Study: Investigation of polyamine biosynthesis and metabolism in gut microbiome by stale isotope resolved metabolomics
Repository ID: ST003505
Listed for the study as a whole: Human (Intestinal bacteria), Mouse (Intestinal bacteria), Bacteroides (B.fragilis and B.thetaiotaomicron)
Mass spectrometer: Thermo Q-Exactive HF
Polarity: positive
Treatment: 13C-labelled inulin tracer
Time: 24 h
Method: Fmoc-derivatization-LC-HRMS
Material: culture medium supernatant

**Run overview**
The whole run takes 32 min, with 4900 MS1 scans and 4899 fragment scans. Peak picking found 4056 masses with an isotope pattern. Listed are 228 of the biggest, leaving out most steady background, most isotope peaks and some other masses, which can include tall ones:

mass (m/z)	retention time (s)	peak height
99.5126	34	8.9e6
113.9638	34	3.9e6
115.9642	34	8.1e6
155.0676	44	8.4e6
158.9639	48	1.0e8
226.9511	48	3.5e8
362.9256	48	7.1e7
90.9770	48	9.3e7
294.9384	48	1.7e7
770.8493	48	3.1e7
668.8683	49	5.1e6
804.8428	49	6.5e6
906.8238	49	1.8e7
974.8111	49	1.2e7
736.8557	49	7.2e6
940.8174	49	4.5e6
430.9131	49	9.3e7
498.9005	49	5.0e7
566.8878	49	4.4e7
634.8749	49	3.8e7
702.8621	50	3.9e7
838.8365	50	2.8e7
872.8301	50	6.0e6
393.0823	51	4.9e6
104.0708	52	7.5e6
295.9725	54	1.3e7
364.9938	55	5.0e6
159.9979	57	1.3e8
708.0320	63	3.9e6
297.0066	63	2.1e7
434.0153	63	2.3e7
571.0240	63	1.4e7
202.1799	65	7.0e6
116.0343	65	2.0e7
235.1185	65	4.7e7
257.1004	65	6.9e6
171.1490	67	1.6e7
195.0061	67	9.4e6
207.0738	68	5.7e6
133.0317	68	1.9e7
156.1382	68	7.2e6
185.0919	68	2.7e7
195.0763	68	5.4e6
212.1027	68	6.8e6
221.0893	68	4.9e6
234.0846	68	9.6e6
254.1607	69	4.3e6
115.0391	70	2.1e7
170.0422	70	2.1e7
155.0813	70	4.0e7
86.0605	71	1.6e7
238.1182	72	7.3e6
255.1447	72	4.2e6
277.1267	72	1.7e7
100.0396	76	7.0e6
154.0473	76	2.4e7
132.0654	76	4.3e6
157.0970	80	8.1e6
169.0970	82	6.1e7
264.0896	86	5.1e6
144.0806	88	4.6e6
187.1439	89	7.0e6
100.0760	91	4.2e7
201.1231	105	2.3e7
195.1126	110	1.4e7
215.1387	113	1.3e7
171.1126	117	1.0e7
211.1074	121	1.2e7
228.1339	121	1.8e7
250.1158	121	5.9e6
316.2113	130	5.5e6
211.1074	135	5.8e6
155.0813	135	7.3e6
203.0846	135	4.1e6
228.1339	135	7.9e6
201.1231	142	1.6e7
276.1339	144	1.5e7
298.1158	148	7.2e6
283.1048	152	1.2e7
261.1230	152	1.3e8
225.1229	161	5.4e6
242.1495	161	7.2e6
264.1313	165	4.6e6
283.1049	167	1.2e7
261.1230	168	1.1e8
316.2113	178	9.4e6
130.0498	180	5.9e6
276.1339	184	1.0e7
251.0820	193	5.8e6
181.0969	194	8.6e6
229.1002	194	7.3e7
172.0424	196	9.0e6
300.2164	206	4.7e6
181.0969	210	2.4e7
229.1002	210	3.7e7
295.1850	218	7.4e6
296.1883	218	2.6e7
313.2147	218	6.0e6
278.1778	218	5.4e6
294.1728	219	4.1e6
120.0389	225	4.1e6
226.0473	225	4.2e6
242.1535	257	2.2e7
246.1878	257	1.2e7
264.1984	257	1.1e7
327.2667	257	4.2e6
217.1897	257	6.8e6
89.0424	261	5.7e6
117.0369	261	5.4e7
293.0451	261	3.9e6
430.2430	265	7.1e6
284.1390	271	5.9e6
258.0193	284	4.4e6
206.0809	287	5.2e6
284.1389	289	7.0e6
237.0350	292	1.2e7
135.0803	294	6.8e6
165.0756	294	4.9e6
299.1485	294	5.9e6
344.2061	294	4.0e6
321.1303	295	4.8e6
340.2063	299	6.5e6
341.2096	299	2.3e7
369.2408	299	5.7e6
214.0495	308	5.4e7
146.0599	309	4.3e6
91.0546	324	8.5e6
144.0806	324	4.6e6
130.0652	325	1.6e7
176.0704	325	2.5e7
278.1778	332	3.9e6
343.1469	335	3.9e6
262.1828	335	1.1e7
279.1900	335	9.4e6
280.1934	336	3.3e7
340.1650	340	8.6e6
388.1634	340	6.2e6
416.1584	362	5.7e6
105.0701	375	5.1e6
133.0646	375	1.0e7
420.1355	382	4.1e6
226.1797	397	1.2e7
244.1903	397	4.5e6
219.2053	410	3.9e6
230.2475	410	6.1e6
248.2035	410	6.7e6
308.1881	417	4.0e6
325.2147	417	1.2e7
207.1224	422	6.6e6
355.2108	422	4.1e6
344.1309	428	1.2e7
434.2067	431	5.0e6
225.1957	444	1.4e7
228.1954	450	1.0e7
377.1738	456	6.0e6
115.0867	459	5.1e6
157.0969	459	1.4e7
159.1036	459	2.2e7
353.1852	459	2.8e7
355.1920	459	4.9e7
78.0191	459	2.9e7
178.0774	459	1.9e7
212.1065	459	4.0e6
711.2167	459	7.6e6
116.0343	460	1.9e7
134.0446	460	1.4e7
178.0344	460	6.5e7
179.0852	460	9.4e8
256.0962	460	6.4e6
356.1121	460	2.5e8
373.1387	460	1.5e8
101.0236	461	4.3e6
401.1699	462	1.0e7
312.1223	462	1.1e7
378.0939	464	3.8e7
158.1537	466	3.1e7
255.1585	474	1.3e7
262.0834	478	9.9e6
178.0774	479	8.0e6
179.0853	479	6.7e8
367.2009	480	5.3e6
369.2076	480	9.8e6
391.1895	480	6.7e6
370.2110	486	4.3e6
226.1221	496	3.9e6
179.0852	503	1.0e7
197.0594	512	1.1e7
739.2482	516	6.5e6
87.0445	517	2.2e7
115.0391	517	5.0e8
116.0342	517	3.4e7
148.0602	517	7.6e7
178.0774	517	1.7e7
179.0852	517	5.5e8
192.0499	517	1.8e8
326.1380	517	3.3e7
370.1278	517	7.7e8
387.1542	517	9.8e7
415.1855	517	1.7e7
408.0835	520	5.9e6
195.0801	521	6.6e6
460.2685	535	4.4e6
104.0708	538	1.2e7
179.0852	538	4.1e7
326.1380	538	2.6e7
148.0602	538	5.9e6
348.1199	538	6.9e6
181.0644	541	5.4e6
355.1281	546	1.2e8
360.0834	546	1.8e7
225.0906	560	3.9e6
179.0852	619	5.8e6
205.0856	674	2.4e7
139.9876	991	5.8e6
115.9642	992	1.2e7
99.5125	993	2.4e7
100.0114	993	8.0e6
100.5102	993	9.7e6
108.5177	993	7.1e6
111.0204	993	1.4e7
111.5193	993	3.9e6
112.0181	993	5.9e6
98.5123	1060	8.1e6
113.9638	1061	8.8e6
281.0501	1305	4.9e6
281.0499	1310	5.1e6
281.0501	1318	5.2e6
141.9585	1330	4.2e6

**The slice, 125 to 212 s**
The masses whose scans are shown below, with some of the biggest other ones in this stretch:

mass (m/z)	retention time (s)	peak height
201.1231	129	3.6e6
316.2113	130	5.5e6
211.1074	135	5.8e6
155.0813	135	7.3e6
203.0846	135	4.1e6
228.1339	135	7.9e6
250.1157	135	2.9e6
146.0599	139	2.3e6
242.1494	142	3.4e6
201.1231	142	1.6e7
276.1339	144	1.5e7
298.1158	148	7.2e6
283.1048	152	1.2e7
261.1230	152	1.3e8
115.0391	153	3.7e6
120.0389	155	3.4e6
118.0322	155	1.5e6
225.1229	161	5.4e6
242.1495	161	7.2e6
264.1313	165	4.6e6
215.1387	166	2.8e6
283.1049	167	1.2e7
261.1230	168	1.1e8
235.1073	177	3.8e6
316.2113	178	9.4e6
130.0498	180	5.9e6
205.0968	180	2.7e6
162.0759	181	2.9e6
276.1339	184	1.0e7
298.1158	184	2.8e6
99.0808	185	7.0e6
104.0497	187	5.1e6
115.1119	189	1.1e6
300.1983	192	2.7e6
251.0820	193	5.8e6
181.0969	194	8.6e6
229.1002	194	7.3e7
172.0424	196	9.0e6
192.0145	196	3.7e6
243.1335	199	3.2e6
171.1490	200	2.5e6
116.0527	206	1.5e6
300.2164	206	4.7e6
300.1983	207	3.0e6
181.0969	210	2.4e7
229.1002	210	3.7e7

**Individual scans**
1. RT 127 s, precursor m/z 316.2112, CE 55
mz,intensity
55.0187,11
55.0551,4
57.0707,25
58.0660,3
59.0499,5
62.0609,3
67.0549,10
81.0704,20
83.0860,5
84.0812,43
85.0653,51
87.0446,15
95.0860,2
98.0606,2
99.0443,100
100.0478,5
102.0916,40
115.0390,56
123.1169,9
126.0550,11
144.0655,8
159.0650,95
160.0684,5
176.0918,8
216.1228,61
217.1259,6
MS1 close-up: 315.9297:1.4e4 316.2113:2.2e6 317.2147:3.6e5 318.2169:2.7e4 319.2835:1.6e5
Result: Likely formula C16H29NO5 ([M+H]+, ion C16H30NO5+).
Assigned peaks:
- 55.0187 = C3H3O+
- 55.0551 = C4H7+
- 57.0707 = C4H9+
- 59.0499 = C3H7O+
- 67.0549 = C5H7+
- 81.0704 = C6H9+
- 83.0860 = C6H11+
- 84.0812 = C5H10N+
- 85.0653 = C5H9O+
- 87.0446 = C4H7O2+
- 99.0443 = C5H7O2+
- 102.0916 = C5H12NO+
- 115.0390 = C5H7O3+
- 123.1169 = C9H15+
- 126.0550 = C6H8NO2+
- 144.0655 = C6H10NO3+
- 159.0650 = C7H11O4+
- 176.0918 = C7H14NO4+
- 216.1228 = C10H18NO4+
Possible structures for C16H29NO5 [M+H]+ (probability):
- 0.49 COC(=O)CCC(=O)OCCN1C(C)(C)CC(O)CC1(C)C
- 0.15 C=C(CC(=O)OC)OOCCN1C(C)(C)CC(O)CC1(C)C
- 0.06 COC(=O)CCC(=O)OCCN1C(C)(C)CCC(O)C1(C)C
- 0.30 something else

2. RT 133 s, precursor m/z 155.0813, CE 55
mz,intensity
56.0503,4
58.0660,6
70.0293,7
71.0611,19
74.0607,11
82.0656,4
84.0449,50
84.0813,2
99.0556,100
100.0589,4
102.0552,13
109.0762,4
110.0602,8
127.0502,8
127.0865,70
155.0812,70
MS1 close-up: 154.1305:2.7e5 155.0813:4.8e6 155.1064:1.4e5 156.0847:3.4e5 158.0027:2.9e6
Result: Ion formula C7H11N2O2+; adduct and structure open. May be an in-source fragment.
Assigned peaks:
- 56.0503 = C3H6N+
- 58.0660 = C3H8N+
- 70.0293 = C3H4NO+
- 71.0611 = C3H7N2+
- 74.0607 = C3H8NO+
- 84.0449 = C4H6NO+
- 99.0556 = C4H7N2O+
- 102.0552 = C4H8NO2+
- 109.0762 = C6H9N2+
- 110.0602 = C6H8NO+
- 127.0502 = C5H7N2O2+
- 127.0865 = C6H11N2O+
- 155.0812 = C7H11N2O2+ (precursor)

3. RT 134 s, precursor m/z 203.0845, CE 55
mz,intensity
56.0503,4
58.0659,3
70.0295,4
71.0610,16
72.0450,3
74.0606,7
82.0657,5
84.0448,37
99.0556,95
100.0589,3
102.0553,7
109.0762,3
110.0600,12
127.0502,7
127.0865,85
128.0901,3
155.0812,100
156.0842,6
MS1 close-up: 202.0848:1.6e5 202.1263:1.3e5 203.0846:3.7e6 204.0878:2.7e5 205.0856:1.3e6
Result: Likely formula C8H14N2O2S ([M+H]+, ion C8H15N2O2S+). Likely class: Carboximidic acids and derivatives.
Assigned peaks:
- 56.0503 = C3H6N+
- 71.0610 = C3H7N2+
- 74.0606 = C3H8NO+
- 82.0657 = C5H8N+
- 84.0448 = C4H6NO+
- 99.0556 = C4H7N2O+
- 102.0553 = C4H8NO2+
- 110.0600 = C6H8NO+
- 127.0502 = C5H7N2O2+
- 127.0865 = C6H11N2O+
- 155.0812 = C7H11N2O2+
Possible structures for C8H14N2O2S [M+H]+ (probability):
- 0.18 3-methyl-6-(2-methylsulfanylethyl)piperazine-2,5-dione, CSCCC1NC(=O)C(C)NC1=O (in silico)
- 0.82 something else

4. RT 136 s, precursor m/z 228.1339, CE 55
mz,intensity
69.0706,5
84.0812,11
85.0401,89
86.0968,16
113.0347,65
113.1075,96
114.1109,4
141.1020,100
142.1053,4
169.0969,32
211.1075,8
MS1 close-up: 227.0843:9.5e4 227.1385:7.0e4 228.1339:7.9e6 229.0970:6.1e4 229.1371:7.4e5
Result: Likely formula C10H17N3O3 ([M+H]+, ion C10H18N3O3+). Likely class: Carboxylic acids and derivatives.
Assigned peaks:
- 69.0706 = C5H9+
- 84.0812 = C5H10N+
- 85.0401 = C3H5N2O+
- 86.0968 = C5H12N+
- 113.0347 = C4H5N2O2+
- 113.1075 = C6H13N2+
- 141.1020 = C7H13N2O+
- 169.0969 = C8H13N2O2+
- 211.1075 = C10H15N2O3+
Possible structures for C10H17N3O3 [M+H]+ (probability):
- 0.38 Cordycedipeptide A, CCC(C)C1NC(=O)C(CC(N)=O)NC1=O
- 0.18 CC(C)CC1NC(=O)C(CC(N)=O)NC1=O
- 0.44 something else

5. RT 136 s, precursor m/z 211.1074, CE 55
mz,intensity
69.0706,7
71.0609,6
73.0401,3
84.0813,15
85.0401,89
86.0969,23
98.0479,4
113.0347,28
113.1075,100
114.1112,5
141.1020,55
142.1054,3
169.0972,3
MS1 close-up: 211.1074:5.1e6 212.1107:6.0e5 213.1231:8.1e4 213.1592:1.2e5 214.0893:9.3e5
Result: Appears at about the same time as scan 4, and together they fit one molecule, C10H17N3O3, as [M+H]+ there and [M+H-NH3]+ here. The ion is then C10H15N2O3+.
Assigned peaks:
- 69.0706 = C5H9+
- 71.0609 = C3H7N2+
- 84.0813 = C5H10N+
- 85.0401 = C3H5N2O+
- 86.0969 = C5H12N+
- 113.0347 = C4H5N2O2+
- 113.1075 = C6H13N2+
- 141.1020 = C7H13N2O+
Possible structures for C10H14N2O3 [M+H]+ (probability):
- 0.15 1-acetyl-3-(2-methylpropylidene)piperazine-2,5-dione, CC(=O)N1CC(=O)NC(=CC(C)C)C1=O
- 0.85 something else

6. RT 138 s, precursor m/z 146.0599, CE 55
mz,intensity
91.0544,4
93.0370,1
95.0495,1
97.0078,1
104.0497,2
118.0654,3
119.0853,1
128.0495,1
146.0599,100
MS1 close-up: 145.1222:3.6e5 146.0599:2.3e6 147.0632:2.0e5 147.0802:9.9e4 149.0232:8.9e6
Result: Ion formula C9H8NO+; adduct and structure open.
Assigned peaks:
- 91.0544 = C7H7+
- 104.0497 = C7H6N+
- 118.0654 = C8H8N+
- 128.0495 = C9H6N+
- 146.0599 = C9H8NO+ (precursor)

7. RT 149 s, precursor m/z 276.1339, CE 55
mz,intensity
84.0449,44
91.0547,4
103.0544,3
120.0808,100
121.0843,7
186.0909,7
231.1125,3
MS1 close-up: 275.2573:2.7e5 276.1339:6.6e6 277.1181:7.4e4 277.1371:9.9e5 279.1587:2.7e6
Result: Likely formula C14H17N3O3 ([M+H]+, ion C14H18N3O3+). Likely class: Carboxylic acids and derivatives.
Assigned peaks:
- 84.0449 = C4H6NO+
- 91.0547 = C7H7+
- 120.0808 = C8H10N+
- 186.0909 = C12H12NO+
Possible structures for C14H17N3O3 [M+H]+ (probability):
- 0.54 Cyclo(S-Phe-S-Gln), NC(=O)CCC1NC(=O)C(Cc2ccccc2)NC1=O
- 0.46 something else

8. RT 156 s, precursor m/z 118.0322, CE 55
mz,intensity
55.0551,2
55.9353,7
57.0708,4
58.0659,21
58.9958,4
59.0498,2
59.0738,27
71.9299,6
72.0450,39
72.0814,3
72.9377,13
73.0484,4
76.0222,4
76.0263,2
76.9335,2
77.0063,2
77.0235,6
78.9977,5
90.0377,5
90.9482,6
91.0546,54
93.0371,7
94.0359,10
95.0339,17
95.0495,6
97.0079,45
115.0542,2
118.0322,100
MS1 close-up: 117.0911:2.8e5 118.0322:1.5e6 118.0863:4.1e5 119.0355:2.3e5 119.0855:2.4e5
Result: Unknown.

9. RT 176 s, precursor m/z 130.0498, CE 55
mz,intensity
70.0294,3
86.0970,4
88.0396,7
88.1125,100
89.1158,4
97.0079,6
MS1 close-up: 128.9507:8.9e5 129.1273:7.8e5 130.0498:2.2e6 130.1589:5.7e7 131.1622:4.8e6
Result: Tentative composition C5H8NO3+. May be an in-source fragment. Much of the strong signal is not assigned to this ion. The spectrum may be mixed.

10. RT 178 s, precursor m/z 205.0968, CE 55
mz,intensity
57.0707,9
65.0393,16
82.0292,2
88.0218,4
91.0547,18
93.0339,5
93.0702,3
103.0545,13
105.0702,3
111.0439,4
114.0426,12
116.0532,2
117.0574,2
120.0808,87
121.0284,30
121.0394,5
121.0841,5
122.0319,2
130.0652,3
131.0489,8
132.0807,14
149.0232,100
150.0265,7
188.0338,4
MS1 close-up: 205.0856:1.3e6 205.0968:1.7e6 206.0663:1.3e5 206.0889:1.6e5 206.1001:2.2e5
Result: Likely formula C11H12N2O2 ([M+H]+, ion C11H13N2O2+). Likely class: Carboxylic acids and derivatives.
Assigned peaks:
- 57.0707 = C4H9+
- 65.0393 = C5H5+
- 91.0547 = C7H7+
- 93.0339 = C6H5O+
- 103.0545 = C8H7+
- 120.0808 = C8H10N+
- 121.0284 = C7H5O2+
- 121.0394 = C6H5N2O+
- 131.0489 = C9H7O+
- 132.0807 = C9H10N+
Possible structures for C11H12N2O2 [M+H]+ (probability):
- 0.21 O=C1CNC(=O)C(Cc2ccccc2)N1
- 0.79 something else

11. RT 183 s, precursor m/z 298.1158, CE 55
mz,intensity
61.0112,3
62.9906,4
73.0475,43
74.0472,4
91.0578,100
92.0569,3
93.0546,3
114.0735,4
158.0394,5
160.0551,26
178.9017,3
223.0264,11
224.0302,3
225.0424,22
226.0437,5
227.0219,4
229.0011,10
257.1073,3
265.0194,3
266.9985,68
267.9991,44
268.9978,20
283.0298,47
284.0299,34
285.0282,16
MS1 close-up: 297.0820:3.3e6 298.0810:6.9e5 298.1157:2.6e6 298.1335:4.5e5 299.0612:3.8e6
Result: Ion formula C14H17N3NaO3+; adduct and structure open. This ion alone may not settle the call. Much of the strong signal is not assigned to this ion.

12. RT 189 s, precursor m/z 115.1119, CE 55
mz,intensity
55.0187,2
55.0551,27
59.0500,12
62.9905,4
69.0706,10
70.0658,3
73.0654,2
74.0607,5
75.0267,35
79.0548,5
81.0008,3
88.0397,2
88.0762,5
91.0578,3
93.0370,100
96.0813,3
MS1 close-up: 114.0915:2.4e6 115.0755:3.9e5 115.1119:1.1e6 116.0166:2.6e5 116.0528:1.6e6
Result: Likely formula C7H14O ([M+H]+, ion C7H15O+). Much of the strong signal is not assigned to this ion.

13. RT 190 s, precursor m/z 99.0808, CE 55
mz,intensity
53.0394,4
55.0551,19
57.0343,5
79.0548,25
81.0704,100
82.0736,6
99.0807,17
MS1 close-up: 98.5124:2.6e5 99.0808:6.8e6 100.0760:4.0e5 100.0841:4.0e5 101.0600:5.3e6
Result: Mass differences fit H2O to 81.0704. Low-mass fragments fit 81.0704 C6H9+.

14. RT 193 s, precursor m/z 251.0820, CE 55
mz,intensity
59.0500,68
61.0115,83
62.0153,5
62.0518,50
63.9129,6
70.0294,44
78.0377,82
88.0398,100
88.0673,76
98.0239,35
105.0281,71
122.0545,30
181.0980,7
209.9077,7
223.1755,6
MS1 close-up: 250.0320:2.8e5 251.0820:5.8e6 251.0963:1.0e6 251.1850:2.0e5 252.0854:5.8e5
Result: [M+Na]+ of C10H16N2O2S; a weak lead is cyclo(methionylpropyl), CSCCC1NC(=O)C2CCCN2C1=O or something close to it. This ion alone may not settle the call.
Assigned peaks:
- 59.0500 = C3H7O+
- 61.0115 = C2H5S+
- 70.0294 = C3H4NO+
- 78.0377 = C2H8NS+
- 88.0398 = C3H6NO2+
- 98.0239 = C4H4NO2+
- 181.0980 = C9H13N2O2+

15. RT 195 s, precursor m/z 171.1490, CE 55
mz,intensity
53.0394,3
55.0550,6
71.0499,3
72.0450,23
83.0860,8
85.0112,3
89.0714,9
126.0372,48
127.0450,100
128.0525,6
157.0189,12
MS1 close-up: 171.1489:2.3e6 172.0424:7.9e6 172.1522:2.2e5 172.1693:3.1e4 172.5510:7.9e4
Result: Likely formula C9H18N2O ([M+H]+, ion C9H19N2O+). Much of the strong signal is not assigned to this ion.

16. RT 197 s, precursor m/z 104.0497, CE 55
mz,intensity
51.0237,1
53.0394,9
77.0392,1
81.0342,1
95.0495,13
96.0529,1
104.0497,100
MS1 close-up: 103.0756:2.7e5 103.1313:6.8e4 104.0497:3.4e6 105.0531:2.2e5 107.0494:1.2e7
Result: Ion formula C7H6N+; adduct and structure open.

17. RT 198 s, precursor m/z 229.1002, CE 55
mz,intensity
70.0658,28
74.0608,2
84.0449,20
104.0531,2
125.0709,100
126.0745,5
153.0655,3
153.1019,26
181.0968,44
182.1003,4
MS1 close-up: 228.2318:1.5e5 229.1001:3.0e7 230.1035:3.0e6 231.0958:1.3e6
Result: Elutes with scan 14, and the two masses fit one molecule, C10H16N2O2S, as [M+Na]+ there and [M+H]+ here. [M+H]+ of C10H16N2O2S; a weak lead is cyclo(methionylpropyl), CSCCC1NC(=O)C2CCCN2C1=O or something close to it.
Assigned peaks:
- 70.0658 = C4H8N+
- 84.0449 = C4H6NO+
- 125.0709 = C6H9N2O+
- 153.1019 = C8H13N2O+
- 181.0968 = C9H13N2O2+

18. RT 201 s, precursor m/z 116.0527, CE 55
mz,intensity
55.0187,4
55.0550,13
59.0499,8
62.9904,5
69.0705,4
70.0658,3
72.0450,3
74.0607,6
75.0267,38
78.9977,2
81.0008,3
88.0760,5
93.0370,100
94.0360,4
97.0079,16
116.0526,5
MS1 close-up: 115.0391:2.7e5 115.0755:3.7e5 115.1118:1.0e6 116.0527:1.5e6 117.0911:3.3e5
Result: Tentative composition C5H10NS+. Much of the strong signal is not assigned to this ion.

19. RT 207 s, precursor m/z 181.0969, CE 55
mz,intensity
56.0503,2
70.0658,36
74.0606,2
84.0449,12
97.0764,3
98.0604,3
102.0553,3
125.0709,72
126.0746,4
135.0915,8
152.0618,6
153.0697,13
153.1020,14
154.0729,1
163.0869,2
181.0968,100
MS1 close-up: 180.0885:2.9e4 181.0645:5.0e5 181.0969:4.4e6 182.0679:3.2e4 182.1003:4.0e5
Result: Ion formula C9H13N2O2+; adduct and structure open. May be an in-source fragment.
Assigned peaks:
- 70.0658 = C4H8N+
- 84.0449 = C4H6NO+
- 125.0709 = C6H9N2O+
- 135.0915 = C8H11N2+
- 153.1020 = C8H13N2O+
- 181.0968 = C9H13N2O2+ (precursor)

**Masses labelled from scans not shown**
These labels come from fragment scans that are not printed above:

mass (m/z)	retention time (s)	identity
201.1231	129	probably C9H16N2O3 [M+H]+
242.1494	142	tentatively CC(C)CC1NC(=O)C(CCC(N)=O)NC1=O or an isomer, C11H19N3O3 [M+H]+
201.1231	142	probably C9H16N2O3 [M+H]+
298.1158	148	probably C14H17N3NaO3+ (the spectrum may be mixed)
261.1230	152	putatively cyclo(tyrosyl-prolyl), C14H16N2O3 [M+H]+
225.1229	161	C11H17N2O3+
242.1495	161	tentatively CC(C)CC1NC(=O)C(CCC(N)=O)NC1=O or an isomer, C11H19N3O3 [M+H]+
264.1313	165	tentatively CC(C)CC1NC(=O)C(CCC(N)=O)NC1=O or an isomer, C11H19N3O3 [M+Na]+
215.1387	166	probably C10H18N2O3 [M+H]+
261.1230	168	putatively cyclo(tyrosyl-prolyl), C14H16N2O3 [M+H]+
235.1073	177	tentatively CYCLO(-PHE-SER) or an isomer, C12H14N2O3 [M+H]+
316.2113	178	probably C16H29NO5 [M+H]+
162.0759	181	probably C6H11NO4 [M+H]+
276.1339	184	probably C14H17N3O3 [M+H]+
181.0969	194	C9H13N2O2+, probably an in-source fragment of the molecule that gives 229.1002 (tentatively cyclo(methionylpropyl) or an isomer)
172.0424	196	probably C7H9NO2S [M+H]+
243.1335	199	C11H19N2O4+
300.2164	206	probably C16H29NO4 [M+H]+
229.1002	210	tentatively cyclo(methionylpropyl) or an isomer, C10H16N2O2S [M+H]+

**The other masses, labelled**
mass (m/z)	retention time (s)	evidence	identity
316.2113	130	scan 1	probably C16H29NO5 [M+H]+
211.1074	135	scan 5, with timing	probably [M+H-NH3]+ of the molecule that gives 228.1339 (C10H17N3O3)
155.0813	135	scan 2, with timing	C7H11N2O2+, probably an in-source fragment of the molecule that gives 203.0846 (C8H14N2O2S)
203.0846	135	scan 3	probably C8H14N2O2S [M+H]+
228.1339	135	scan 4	probably C10H17N3O3 [M+H]+
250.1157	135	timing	probably [M+Na]+ of the molecule that gives 228.1339 (C10H17N3O3)
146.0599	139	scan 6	C9H8NO+
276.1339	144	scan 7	probably C14H17N3O3 [M+H]+
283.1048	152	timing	probably [M+Na]+ of the molecule that gives 261.1230 (putatively cyclo(tyrosyl-prolyl))
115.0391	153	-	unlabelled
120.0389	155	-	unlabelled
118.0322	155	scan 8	unlabelled
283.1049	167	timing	probably [M+Na]+ of the molecule that gives 261.1230 (putatively cyclo(tyrosyl-prolyl))
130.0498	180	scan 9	tentatively C5H8NO3+ (the spectrum may be mixed)
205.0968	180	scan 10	probably C11H12N2O2 [M+H]+
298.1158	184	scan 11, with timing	probably [M+Na]+ of the molecule that gives 276.1339 (C14H17N3O3)
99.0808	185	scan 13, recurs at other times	unlabelled (perhaps background, or a peak's tail)
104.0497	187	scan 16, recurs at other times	probably C7H6N+ (perhaps background, or a peak's tail)
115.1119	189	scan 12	probably C7H14O [M+H]+ (the spectrum may be mixed)
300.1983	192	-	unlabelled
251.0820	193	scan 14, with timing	probably [M+Na]+ of the molecule that gives 229.1002 (tentatively cyclo(methionylpropyl) or an isomer)
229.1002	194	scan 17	tentatively cyclo(methionylpropyl) or an isomer, C10H16N2O2S [M+H]+
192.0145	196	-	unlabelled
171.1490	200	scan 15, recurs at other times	probably C9H18N2O [M+H]+ (the spectrum may be mixed) (perhaps background, or a peak's tail)
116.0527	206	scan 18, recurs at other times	tentatively C5H10NS+ (the spectrum may be mixed) (perhaps background, or a peak's tail)
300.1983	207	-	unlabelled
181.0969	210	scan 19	C9H13N2O2+

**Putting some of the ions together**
- At 135 s, 3 masses probably come from one molecule, C10H17N3O3: 228.1339 [M+H]+, 250.1157 [M+Na]+ and 211.1074 [M+H-NH3]+.
- At 135 s, 2 masses probably come from one molecule, C8H14N2O2S: 203.0846 [M+H]+ and 155.0813 fragment.
- At 152 s, 2 masses probably come from one molecule, putatively cyclo(tyrosyl-prolyl) (C14H16N2O3): 261.1230 [M+H]+ and 283.1048 [M+Na]+.
- At 168 s, 2 masses probably come from one molecule, putatively cyclo(tyrosyl-prolyl) (C14H16N2O3): 261.1230 [M+H]+ and 283.1049 [M+Na]+.
- At 184 s, 2 masses probably come from one molecule, C14H17N3O3: 276.1339 [M+H]+ and 298.1158 [M+Na]+.
- At 194 s, 3 masses probably come from one molecule, tentatively cyclo(methionylpropyl) or an isomer (C10H16N2O2S): 229.1002 [M+H]+, 251.0820 [M+Na]+ and 181.0969 fragment.